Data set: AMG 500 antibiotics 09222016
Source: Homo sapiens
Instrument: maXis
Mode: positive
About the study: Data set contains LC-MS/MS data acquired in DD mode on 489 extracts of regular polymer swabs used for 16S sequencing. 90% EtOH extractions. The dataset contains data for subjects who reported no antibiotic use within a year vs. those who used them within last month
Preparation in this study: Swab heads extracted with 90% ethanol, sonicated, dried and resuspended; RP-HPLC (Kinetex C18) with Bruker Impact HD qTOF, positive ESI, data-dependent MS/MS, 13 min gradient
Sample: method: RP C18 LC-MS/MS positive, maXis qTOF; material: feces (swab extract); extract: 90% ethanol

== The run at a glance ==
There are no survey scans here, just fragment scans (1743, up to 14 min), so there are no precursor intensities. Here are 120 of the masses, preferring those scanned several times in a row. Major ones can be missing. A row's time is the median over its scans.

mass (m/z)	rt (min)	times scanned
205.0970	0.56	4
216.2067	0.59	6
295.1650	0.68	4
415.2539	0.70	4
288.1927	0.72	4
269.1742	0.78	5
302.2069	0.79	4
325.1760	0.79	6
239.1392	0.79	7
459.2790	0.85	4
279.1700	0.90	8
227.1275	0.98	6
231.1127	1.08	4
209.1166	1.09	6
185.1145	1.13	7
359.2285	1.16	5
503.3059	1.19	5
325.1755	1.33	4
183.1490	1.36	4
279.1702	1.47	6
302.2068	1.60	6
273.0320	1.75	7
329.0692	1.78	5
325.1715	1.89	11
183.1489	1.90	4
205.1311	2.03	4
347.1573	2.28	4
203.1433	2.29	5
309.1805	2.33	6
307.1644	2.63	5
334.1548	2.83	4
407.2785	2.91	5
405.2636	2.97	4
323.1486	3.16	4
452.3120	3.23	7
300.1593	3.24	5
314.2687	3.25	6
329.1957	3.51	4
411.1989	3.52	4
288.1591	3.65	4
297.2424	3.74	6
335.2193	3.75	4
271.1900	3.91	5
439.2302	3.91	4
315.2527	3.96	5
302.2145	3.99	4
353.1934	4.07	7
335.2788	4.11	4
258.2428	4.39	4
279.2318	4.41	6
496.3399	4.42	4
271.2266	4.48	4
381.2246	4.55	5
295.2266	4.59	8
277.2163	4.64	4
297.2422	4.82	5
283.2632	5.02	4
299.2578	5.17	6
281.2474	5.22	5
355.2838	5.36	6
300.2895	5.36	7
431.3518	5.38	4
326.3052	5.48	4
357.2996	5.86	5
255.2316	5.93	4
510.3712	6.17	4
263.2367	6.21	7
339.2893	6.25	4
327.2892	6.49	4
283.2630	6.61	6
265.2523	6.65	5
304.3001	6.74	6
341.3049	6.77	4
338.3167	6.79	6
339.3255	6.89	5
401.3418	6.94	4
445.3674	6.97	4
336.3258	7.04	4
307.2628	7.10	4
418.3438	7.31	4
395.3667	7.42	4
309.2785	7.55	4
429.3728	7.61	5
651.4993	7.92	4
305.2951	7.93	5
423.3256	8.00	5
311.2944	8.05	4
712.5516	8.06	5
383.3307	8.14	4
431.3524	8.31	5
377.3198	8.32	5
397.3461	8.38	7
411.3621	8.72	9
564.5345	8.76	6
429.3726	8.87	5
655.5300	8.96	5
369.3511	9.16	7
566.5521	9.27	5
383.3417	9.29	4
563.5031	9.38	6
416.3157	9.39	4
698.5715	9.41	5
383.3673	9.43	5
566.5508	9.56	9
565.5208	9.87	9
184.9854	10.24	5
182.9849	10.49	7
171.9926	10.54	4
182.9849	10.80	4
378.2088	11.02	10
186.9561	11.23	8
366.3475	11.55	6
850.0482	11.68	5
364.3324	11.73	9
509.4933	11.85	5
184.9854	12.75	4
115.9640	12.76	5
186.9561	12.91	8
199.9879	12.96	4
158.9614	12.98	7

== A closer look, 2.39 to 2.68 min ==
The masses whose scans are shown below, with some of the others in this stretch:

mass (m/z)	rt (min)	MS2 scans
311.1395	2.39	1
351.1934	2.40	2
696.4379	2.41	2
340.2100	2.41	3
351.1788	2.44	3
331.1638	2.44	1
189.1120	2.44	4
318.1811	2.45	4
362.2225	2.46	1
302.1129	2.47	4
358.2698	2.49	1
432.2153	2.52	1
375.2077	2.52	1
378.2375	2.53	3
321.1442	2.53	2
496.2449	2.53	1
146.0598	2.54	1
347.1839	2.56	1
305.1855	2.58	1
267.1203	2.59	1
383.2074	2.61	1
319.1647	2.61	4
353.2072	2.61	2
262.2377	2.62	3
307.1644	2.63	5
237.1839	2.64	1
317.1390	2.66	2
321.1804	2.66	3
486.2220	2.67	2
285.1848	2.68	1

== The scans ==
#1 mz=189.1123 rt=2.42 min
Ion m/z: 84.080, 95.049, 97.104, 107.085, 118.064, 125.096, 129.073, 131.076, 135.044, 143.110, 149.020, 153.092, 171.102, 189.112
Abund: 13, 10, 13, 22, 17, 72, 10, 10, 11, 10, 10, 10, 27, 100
Losses from the precursor: H2O to 171.102, 2 H2O to 153.092, CH2O2 + H2O to 125.096. Fragments with one fitting formula: 171.102 C9H15O3+, 125.096 C8H13O+, 84.080 C5H10N+. Often a marker: 84.080 (lysine or pipecolate immonium); isomers are possible. No confident formula. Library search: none.

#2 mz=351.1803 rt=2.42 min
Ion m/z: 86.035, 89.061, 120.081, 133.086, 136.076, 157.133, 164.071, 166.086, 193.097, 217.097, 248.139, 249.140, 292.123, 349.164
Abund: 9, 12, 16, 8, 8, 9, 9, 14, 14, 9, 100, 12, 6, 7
Fragments with one fitting formula: 157.133 C8H17N2O+, 136.076 C8H10NO+, 133.086 C6H13O3+, 120.081 C8H10N+. Often a marker: 120.081 (phenylalanine immonium); isomers are possible. No confident formula. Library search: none.

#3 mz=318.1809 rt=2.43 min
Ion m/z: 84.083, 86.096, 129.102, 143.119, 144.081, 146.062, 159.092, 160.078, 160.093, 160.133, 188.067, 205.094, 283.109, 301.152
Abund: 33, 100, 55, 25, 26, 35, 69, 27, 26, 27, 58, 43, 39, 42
[M+H]+ of C17H23N3O3; probably H-ile-trp-oh, CCC(C)C(N)C(=O)NC(Cc1c[nH]c2ccccc12)C(=O)O or a near isomer.

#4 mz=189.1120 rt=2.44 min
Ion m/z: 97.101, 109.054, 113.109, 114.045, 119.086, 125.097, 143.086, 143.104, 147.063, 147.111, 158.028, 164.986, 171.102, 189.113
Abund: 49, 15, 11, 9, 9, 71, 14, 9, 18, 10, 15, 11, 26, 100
C9H17O4+; most likely C9H16O4 as [M+H]+. No structure assigned. Confidence 0.89.
Peaks: 97.101: C7H13+ (C2H4O4 lost); 125.097: C8H13O+ (CH2O2 + H2O lost); 171.102: C9H15O3+ (H2O lost); 189.113: C9H17O4+ (precursor)

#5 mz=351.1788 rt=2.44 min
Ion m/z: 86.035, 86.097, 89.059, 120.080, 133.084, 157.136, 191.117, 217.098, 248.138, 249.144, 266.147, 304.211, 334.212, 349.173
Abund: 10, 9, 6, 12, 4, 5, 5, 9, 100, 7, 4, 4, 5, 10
Fragments with one fitting formula: 120.080 C8H10N+, 89.059 C4H9O2+, 86.097 C5H12N+. No confident formula. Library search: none.

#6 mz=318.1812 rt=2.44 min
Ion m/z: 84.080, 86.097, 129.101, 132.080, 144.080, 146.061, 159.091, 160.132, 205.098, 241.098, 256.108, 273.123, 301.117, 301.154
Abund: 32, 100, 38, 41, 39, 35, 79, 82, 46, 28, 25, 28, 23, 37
Tentatively H-ile-trp-oh, CCC(C)C(N)C(=O)NC(Cc1c[nH]c2ccccc12)C(=O)O or a related isomer (C17H23N3O3, [M+H]+). Confidence 0.69. Likely class: Carboxylic acids and derivatives.
Peaks: 84.080: C5H10N+; 86.097: C5H12N+; 129.101: C6H13N2O+; 132.080: C9H10N+; 144.080: C10H10N+; 146.061: C9H8NO+; 159.091: C10H11N2+; 205.098: C11H13N2O2+; 241.098: C14H13N2O2+; 256.108: C14H14N3O2+; 273.123: C15H17N2O3+ (C2H7N lost); 301.154: C17H21N2O3+ (NH3 lost)
Structure candidates for C17H23N3O3 [M+H]+, most likely first: 0.34 H-ile-trp-oh, CCC(C)C(N)C(=O)NC(Cc1c[nH]c2ccccc12)C(=O)O; 0.09 Leu-Trp, CC(C)CC(N)C(=O)NC(Cc1c[nH]c2ccccc12)C(=O)O; 0.07 tryptophylisoleucine, CCC(C)C(NC(=O)C(N)Cc1c[nH]c2ccccc12)C(=O)O; 0.06 CC(C)CC(NC(=O)C(N)Cc1c[nH]c2ccccc12)C(=O)O; 0.44 none of these

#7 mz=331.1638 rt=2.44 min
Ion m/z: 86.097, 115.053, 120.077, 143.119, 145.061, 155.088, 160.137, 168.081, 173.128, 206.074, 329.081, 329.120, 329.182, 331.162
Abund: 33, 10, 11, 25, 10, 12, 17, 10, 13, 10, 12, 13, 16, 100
Tentative composition C16H24N2NaO4+. This ion alone may not settle the call.

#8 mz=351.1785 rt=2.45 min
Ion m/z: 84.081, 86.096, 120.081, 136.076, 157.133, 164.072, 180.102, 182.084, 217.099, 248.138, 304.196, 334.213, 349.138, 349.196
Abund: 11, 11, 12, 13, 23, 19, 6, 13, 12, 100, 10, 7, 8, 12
Fragments with one fitting formula: 157.133 C8H17N2O+, 120.081 C8H10N+, 86.096 C5H12N+, 84.081 C5H10N+. No confident formula. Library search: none.

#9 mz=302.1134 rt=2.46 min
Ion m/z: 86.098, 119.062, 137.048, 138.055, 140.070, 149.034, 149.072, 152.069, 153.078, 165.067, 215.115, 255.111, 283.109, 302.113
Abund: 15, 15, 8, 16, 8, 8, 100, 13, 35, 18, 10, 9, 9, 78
Fragments with one fitting formula: 140.070 C7H10NO2+, 138.055 C7H8NO2+. No confident formula. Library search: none.

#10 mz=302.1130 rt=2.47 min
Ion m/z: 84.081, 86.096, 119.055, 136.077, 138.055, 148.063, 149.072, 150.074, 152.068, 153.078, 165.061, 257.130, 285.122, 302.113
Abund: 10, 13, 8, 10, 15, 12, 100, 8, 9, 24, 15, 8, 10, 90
Tentative composition C15H16N3O4+. Confidence 0.53.
Peaks: 84.081: C5H10N+; 138.055: C7H8NO2+; 148.063: C8H8N2O+•; 149.072: C8H9N2O+; 153.078: C8H11NO2+•; 302.113: C15H16N3O4+ (precursor)

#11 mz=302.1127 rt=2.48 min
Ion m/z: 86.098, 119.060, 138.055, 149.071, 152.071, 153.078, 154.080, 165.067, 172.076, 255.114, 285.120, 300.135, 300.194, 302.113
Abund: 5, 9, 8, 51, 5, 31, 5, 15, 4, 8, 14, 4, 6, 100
Fragments with one fitting formula: 138.055 C7H8NO2+, 119.060 C7H7N2+. Candidate ion formulas, none certain: C15H16N3O4+ 0.33. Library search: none.

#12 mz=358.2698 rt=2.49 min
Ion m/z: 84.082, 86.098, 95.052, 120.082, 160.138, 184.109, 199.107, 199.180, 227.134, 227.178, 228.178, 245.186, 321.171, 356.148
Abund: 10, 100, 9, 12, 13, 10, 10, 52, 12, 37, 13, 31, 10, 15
Ion formula C18H36N3O4+; adduct and structure open.

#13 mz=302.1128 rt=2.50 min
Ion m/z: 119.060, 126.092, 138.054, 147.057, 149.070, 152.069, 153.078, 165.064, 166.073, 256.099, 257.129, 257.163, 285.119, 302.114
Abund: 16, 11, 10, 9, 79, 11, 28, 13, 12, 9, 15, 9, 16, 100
Tentative composition C15H16N3O4+. This spectrum alone may not be enough to confirm it.

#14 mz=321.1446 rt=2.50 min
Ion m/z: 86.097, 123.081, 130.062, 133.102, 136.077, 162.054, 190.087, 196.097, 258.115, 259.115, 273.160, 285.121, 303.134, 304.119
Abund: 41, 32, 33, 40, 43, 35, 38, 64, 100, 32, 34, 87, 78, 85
Tentative composition C16H21N2O5+.

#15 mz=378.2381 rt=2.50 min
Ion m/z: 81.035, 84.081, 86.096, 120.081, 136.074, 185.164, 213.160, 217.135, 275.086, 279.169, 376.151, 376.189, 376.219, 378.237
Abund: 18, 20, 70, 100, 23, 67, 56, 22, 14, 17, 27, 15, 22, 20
C20H32N3O4+; most likely C20H31N3O4 as [M+H]+. No structure assigned.

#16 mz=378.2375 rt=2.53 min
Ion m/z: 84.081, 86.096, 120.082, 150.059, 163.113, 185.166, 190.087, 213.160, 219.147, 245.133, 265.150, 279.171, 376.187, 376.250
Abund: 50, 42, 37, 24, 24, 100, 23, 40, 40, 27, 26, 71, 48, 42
Tentative composition C20H32N3O4+. A better scan would help confirm this. Confidence 0.75.
Peaks: 84.081: C5H10N+; 86.096: C5H12N+; 120.082: C8H10N+; 163.113: C11H15O+; 185.166: C10H21N2O+; 190.087: C11H12NO2+; 213.160: C11H21N2O2+; 245.133: C19H17+
Structure candidates for C20H31N3O4 [M+H]+, most likely first: 0.06 Val-Ile-Phe, CCC(C)C(NC(=O)C(N)C(C)C)C(=O)NC(Cc1ccccc1)C(=O)O; 0.04 Ile-Val-Phe, CCC(C)C(N)C(=O)NC(C(=O)NC(Cc1ccccc1)C(=O)O)C(C)C; 0.03 Leu-Val-Phe, CC(C)CC(N)C(=O)NC(C(=O)NC(Cc1ccccc1)C(=O)O)C(C)C; 0.03 Val-Leu-Phe, CC(C)CC(NC(=O)C(N)C(C)C)C(=O)NC(Cc1ccccc1)C(=O)O; 0.84 none of these

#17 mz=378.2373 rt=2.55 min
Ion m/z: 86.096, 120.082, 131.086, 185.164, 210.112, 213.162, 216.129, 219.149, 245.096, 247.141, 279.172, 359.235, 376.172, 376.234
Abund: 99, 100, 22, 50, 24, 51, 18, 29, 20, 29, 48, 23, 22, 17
Tentative composition C20H32N3O4+. A better scan would help confirm this. Confidence 0.74.
Peaks: 86.096: C5H12N+; 120.082: C8H10N+; 131.086: C10H11+; 185.164: C10H21N2O+; 210.112: C11H16NO3+; 219.149: C13H19N2O+; 279.172: C18H21N3+•
Structure candidates for C20H31N3O4 [M+H]+, most likely first: 0.06 Val-Ile-Phe, CCC(C)C(NC(=O)C(N)C(C)C)C(=O)NC(Cc1ccccc1)C(=O)O; 0.04 Ile-Val-Phe, CCC(C)C(N)C(=O)NC(C(=O)NC(Cc1ccccc1)C(=O)O)C(C)C; 0.03 Leu-Val-Phe, CC(C)CC(N)C(=O)NC(C(=O)NC(Cc1ccccc1)C(=O)O)C(C)C; 0.03 Val-Leu-Phe, CC(C)CC(NC(=O)C(N)C(C)C)C(=O)NC(Cc1ccccc1)C(=O)O; 0.84 none of these

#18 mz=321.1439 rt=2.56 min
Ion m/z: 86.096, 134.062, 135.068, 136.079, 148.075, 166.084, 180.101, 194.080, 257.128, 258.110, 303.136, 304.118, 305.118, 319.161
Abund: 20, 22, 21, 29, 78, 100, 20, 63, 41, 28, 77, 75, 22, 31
Ion formula C16H21N2O5+; adduct and structure open. Confidence 0.95.
Peaks: 86.096: C5H12N+; 135.068: C8H9NO+•; 148.075: C9H10NO+; 180.101: C10H14NO2+; 194.080: C10H12NO3+; 257.128: C15H17N2O2+ (CH2O2 + H2O lost); 304.118: C16H18NO5+ (NH3 lost)

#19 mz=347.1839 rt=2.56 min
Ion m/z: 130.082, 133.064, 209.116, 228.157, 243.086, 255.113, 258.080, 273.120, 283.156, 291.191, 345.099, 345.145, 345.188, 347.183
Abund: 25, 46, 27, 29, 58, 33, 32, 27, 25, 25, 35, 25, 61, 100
Tentative composition C20H27O5+. A better scan would help confirm this. Some main peaks are unassigned, so the spectrum may be mixed.

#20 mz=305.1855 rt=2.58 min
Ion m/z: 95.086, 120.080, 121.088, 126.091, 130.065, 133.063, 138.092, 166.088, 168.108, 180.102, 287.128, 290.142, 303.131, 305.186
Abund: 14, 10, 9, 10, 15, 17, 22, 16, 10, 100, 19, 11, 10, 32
Fragments with one fitting formula: 130.065 C9H8N+, 95.086 C7H11+. Often a marker: 130.065 (indole methylene); isomers are possible. Candidate ion formulas, none certain: C17H25N2O3+ 0.28. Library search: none.

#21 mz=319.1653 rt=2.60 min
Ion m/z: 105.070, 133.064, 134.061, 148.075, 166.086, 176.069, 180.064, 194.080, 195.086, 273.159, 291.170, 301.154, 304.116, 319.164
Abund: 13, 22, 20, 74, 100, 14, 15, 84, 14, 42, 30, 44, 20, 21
C17H23N2O4+; most likely C17H22N2O4 as [M+H]+. No structure assigned. Confidence 0.91.
Peaks: 105.070: C8H9+; 133.064: C9H9O+; 134.061: C8H8NO+; 148.075: C9H10NO+; 166.086: C9H12NO2+; 194.080: C10H12NO3+; 273.159: C16H21N2O2+ (CH2O2 lost); 291.170: C16H23N2O3+ (CO lost); 301.154: C17H21N2O3+ (H2O lost)

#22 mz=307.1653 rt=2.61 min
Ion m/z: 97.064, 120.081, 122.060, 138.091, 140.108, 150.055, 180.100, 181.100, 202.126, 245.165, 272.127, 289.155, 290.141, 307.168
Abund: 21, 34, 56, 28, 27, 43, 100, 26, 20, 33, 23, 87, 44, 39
Tentative composition C16H23N2O4+. Confidence 0.53.
Peaks: 97.064: C6H9O+; 120.081: C8H10N+; 122.060: C7H8NO+; 138.091: C8H12NO+; 140.108: C8H14NO+; 150.055: C8H8NO2+; 245.165: C15H21N2O+ (CH2O3 lost); 272.127: C16H18NO3+ (H2O + NH3 lost); 289.155: C16H21N2O3+ (H2O lost); 307.168: C16H23N2O4+ (precursor)

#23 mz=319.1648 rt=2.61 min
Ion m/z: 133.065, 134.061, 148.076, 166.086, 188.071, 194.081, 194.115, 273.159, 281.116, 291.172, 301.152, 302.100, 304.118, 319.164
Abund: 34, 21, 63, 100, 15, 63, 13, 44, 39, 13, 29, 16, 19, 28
C17H23N2O4+; most likely C17H22N2O4 as [M+H]+. No structure assigned. Confidence 0.89.
Peaks: 133.065: C9H9O+; 134.061: C8H8NO+; 148.076: C9H10NO+; 166.086: C9H12NO2+; 188.071: C11H10NO2+; 194.081: C10H12NO3+; 273.159: C16H21N2O2+ (CH2O2 lost); 319.164: C17H23N2O4+ (precursor)

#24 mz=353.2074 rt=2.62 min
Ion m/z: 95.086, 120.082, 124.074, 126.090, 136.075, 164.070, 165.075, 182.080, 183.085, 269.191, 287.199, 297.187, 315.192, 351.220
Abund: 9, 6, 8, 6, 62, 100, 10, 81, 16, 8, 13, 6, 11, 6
Tentative composition C18H29N2O5+. Confidence 0.71.
Peaks: 95.086: C7H11+; 136.075: C8H10NO+; 164.070: C9H10NO2+; 182.080: C9H12NO3+; 315.192: C15H27N2O5+ (C3H2 lost)

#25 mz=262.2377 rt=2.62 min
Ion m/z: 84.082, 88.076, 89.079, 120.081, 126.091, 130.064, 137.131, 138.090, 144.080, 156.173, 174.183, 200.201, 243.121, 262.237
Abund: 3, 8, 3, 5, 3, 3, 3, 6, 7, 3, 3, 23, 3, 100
Tentative composition C14H32NO3+.

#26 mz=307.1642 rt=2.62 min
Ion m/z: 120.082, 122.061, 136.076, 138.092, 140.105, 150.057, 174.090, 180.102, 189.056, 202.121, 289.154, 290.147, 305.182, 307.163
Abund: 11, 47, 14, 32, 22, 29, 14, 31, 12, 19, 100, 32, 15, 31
C16H23N2O4+; most likely C16H22N2O4 as [M+H]+. No structure assigned. A better scan would help confirm this. Confidence 0.72.
Peaks: 120.082: C8H10N+; 122.061: C7H8NO+; 136.076: C8H10NO+; 138.092: C8H12NO+; 180.102: C10H14NO2+; 289.154: C16H21N2O3+ (H2O lost); 307.163: C16H23N2O4+ (precursor)

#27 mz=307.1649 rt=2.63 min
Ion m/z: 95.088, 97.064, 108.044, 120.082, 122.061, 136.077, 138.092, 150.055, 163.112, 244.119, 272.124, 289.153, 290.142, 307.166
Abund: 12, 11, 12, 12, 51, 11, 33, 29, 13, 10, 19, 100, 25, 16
C16H23N2O4+; most likely C16H22N2O4 as [M+H]+. No structure assigned. A better scan would help confirm this. Confidence 0.72.
Peaks: 108.044: C6H6NO+; 138.092: C8H12NO+; 150.055: C8H8NO2+; 163.112: C11H15O+; 289.153: C16H21N2O3+ (H2O lost); 307.166: C16H23N2O4+ (precursor)

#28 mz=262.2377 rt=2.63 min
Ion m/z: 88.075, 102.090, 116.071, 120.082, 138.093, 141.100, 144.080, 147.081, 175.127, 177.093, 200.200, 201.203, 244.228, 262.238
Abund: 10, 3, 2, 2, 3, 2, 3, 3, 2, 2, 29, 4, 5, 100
C14H32NO3+; most likely C14H31NO3 as [M+H]+. No structure assigned. Confidence 0.79.
Peaks: 88.075: C4H10NO+; 116.071: C5H10NO2+; 200.200: C12H26NO+ (C2H6O2 lost); 262.238: C14H32NO3+ (precursor)

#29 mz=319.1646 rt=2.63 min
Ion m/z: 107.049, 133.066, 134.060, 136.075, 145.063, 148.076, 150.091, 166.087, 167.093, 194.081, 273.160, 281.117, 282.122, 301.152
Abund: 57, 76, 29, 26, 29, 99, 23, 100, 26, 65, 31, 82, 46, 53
Tentative composition C17H23N2O4+. Confidence 0.77.
Peaks: 107.049: C7H7O+; 134.060: C8H8NO+; 136.075: C8H10NO+; 148.076: C9H10NO+; 150.091: C9H12NO+; 166.087: C9H12NO2+; 167.093: C9H13NO2+•; 194.081: C10H12NO3+; 273.160: C16H21N2O2+ (CH2O2 lost)

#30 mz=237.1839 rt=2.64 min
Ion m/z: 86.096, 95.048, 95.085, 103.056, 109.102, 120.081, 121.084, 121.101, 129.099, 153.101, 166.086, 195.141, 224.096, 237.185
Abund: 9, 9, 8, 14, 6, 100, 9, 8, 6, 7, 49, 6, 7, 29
Fragments with one fitting formula: 121.101 C9H13+, 95.085 C7H11+. No confident formula. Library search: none.

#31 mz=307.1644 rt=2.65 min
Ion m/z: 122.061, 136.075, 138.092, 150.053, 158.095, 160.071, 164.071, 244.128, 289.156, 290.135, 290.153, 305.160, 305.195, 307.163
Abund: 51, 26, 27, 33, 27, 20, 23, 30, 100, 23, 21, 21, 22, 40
Tentative composition C16H23N2O4+. A better scan would help confirm this.

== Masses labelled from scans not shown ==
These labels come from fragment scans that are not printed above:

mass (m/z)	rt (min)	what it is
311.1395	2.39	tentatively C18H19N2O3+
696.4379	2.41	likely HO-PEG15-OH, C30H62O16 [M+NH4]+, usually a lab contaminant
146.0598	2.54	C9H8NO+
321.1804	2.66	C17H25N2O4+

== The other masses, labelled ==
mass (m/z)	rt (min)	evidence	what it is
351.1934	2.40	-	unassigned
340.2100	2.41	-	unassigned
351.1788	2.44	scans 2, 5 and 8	unassigned
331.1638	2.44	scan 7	tentatively C16H24N2NaO4+
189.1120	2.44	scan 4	probably C9H16O4 [M+H]+
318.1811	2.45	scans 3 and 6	likely H-ile-trp-oh or an isomer, C17H23N3O3 [M+H]+
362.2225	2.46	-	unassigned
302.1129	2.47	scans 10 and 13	tentatively C15H16N3O4+
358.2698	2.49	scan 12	probably C18H36N3O4+
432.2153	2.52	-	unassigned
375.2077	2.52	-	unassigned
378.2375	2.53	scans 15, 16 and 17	probably C20H31N3O4 [M+H]+
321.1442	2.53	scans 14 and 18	tentatively C16H21N2O5+
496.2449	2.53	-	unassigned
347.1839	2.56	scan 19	tentatively C20H27O5+ (the spectrum may be mixed)
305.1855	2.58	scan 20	unassigned
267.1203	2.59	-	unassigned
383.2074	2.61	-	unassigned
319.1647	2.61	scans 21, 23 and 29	probably C17H22N2O4 [M+H]+
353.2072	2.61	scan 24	tentatively C18H29N2O5+
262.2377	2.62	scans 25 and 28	probably C14H31NO3 [M+H]+
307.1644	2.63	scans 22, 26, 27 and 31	probably C16H22N2O4 [M+H]+
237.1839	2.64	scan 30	unassigned
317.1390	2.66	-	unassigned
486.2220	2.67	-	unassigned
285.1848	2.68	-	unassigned